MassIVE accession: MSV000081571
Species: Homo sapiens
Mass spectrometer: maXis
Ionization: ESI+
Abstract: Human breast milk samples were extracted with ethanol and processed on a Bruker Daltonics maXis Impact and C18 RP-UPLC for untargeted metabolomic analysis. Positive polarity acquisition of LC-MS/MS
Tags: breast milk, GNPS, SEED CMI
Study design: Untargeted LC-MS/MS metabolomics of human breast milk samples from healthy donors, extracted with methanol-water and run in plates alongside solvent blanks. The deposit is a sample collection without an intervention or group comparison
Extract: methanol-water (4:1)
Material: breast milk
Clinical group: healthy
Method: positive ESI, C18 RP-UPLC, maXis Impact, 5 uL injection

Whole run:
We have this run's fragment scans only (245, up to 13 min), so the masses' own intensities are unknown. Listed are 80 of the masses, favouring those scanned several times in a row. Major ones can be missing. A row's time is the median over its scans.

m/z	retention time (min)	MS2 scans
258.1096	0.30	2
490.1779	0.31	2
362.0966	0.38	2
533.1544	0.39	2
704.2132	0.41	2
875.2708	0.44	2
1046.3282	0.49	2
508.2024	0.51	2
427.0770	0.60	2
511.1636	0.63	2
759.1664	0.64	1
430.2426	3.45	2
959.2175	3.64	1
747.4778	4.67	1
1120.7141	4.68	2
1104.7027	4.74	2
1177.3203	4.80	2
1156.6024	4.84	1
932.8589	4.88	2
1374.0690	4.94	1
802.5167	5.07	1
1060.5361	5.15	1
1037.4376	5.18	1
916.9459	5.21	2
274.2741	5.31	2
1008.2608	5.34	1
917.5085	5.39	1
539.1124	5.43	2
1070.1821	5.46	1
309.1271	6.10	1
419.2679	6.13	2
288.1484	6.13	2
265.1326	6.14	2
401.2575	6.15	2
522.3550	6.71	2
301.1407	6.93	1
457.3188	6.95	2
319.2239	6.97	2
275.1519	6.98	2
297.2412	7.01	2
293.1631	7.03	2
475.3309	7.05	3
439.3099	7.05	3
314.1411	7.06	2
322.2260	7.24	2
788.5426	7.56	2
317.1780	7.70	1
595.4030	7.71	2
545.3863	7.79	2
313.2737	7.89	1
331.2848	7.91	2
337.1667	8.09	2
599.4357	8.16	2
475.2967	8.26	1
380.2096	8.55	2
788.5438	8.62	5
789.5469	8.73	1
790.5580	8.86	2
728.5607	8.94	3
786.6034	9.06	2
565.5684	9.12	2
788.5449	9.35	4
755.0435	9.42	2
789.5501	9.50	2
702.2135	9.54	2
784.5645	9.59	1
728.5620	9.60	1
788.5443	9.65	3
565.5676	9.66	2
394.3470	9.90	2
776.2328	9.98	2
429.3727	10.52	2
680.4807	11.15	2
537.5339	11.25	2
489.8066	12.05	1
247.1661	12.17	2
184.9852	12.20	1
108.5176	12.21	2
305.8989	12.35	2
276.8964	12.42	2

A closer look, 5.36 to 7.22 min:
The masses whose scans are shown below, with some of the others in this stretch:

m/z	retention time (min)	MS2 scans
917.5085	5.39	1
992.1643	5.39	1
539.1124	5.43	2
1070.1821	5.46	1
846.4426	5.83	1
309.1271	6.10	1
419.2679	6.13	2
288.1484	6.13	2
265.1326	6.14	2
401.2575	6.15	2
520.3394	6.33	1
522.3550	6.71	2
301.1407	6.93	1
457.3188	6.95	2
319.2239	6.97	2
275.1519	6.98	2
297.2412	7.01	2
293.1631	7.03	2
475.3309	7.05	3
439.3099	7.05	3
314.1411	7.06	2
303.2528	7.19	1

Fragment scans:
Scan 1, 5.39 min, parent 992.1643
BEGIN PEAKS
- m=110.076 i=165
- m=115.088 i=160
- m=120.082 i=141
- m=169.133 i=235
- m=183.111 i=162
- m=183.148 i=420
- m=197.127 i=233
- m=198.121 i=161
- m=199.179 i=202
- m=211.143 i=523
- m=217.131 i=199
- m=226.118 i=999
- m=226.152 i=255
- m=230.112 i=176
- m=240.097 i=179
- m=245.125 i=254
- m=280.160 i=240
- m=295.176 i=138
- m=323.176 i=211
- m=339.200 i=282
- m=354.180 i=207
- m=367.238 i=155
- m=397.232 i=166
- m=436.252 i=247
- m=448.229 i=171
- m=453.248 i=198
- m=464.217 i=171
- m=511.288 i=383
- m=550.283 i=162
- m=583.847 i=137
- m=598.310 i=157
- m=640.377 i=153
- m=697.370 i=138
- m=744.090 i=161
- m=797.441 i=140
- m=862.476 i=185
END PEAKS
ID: Small ions: 169.133 C9H17N2O+.

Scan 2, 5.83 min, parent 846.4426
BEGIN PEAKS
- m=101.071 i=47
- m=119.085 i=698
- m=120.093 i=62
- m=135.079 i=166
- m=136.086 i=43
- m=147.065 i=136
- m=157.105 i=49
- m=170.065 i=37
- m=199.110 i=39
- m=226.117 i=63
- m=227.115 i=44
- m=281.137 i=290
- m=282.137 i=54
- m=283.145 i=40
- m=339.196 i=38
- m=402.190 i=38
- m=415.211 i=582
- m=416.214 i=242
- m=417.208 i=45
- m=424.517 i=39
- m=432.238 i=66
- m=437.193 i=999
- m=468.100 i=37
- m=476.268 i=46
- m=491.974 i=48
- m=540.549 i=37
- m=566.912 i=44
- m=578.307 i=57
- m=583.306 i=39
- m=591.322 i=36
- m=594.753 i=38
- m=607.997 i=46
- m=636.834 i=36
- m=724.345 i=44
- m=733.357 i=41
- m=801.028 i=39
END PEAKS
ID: Tentative composition C48H64NO12+. Another ion of the same compound would help confirm this. (p = 0.77).
Peaks: 733.357: C42H53O11+; 476.268: C19H42NO12+; 437.193: C26H29O6+; 432.238: C24H34NO6+; 415.211: C24H31O6+; 281.137: C15H21O5+; 147.065: C6H11O4+; 119.085: C9H11+

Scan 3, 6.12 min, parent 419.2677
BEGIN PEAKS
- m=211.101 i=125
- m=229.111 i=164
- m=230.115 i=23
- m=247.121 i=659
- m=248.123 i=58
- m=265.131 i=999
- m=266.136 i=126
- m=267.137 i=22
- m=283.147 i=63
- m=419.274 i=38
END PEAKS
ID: Ranked ion formulas (unconfirmed): C19H39N4O4S+, score 0.10.

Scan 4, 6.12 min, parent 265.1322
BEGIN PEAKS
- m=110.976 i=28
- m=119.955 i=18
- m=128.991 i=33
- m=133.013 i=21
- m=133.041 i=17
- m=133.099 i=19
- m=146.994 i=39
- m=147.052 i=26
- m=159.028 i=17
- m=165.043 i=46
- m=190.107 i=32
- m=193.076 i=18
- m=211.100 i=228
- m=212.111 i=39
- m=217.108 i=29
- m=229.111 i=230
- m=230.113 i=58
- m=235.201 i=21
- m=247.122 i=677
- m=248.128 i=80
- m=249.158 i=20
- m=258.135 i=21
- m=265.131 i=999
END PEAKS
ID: Precursor loses H2O to 247.122, 2 H2O to 229.111, 3 H2O to 211.100.

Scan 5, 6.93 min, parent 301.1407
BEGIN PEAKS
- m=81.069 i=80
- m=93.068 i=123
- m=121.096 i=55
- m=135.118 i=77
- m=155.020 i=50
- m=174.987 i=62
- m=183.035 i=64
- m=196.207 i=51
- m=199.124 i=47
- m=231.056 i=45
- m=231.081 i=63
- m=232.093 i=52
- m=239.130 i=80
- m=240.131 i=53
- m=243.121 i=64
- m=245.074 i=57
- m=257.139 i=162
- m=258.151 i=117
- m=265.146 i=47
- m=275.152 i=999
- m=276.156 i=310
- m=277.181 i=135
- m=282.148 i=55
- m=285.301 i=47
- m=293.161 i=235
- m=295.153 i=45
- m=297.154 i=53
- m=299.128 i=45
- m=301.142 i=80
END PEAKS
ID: The ion is C16H22NaO4+. Another ion of the same compound would help confirm this. Much of the strong signal is not assigned to this ion.

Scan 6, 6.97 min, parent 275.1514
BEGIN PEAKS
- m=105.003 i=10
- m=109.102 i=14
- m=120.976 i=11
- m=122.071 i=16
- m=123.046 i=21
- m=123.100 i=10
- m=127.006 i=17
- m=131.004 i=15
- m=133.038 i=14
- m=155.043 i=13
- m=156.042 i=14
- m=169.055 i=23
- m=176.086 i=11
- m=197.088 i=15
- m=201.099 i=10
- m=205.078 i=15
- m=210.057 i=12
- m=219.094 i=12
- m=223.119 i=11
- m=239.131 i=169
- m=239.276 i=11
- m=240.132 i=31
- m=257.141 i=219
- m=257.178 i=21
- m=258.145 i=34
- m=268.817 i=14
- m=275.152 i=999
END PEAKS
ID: Precursor loses H2O to 257.141, 2 H2O to 239.131. Small ions: 109.102 C8H13+.

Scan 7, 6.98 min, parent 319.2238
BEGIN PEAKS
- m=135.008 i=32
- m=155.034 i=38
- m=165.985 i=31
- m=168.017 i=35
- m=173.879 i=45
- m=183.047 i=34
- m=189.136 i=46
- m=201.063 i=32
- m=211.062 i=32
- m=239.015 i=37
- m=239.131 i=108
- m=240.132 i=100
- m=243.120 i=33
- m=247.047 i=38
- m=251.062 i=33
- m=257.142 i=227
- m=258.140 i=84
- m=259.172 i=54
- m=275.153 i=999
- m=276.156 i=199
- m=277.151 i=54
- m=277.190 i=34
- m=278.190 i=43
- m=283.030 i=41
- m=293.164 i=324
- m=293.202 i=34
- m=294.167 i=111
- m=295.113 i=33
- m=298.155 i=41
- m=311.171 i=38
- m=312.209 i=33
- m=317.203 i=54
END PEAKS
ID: Tentative composition C18H32NaO3+. Another ion of the same compound would help confirm this. Much of the strong signal is not assigned to this ion.

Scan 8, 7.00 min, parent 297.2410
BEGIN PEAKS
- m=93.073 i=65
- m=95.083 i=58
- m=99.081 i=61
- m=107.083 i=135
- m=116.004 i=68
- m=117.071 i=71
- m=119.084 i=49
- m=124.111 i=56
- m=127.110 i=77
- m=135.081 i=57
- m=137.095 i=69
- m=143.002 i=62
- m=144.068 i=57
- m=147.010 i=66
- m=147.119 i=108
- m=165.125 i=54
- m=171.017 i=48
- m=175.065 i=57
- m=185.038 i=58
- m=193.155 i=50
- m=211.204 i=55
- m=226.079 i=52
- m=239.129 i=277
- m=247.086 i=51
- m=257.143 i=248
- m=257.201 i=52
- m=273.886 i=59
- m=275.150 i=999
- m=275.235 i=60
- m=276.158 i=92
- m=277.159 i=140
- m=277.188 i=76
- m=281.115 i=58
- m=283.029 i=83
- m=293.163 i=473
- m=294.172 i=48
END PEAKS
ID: Tentative composition C18H33O3+. This scan alone may not settle the call. Much of the strong signal is not assigned to this ion.

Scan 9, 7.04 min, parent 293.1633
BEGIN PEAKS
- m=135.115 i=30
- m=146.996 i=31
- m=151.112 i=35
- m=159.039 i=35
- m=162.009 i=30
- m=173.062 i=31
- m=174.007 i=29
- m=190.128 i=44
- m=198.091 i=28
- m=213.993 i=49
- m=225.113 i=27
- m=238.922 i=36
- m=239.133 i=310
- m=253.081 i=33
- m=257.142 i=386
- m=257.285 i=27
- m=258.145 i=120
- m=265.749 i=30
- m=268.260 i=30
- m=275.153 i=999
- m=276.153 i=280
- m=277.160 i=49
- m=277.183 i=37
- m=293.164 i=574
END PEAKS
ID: Precursor loses H2O to 275.153, 2 H2O to 257.142.

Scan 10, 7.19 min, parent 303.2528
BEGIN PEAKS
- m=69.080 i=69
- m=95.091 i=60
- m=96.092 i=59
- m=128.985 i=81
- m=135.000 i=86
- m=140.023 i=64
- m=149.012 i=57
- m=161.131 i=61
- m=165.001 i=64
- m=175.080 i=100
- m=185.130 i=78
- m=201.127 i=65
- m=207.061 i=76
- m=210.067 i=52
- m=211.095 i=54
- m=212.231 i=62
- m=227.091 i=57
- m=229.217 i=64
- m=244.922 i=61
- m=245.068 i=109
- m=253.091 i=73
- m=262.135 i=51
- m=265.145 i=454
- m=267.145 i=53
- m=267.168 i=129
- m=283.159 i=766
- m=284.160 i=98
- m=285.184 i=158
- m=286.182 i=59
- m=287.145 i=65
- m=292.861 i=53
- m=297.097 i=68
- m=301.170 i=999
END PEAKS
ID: The ion is C17H35O4+. This scan alone may not settle the call. Much of the strong signal is not assigned to this ion.

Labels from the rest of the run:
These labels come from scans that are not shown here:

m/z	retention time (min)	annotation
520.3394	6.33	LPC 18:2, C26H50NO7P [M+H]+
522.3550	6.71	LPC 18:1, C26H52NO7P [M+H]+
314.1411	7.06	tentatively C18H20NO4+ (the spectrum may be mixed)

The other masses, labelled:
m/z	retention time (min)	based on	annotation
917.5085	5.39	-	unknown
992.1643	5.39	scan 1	unknown
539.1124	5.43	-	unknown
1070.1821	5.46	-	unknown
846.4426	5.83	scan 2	tentatively C48H64NO12+
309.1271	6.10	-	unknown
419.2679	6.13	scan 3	unknown
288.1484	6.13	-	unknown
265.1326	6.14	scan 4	unknown
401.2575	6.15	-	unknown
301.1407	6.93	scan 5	probably C16H22NaO4+ (the spectrum may be mixed)
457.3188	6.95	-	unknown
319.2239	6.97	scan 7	tentatively C18H32NaO3+ (the spectrum may be mixed)
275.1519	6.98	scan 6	unknown
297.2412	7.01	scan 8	tentatively C18H33O3+ (the spectrum may be mixed)
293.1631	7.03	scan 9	unknown
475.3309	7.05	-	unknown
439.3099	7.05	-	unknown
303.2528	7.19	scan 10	probably C17H35O4+ (the spectrum may be mixed)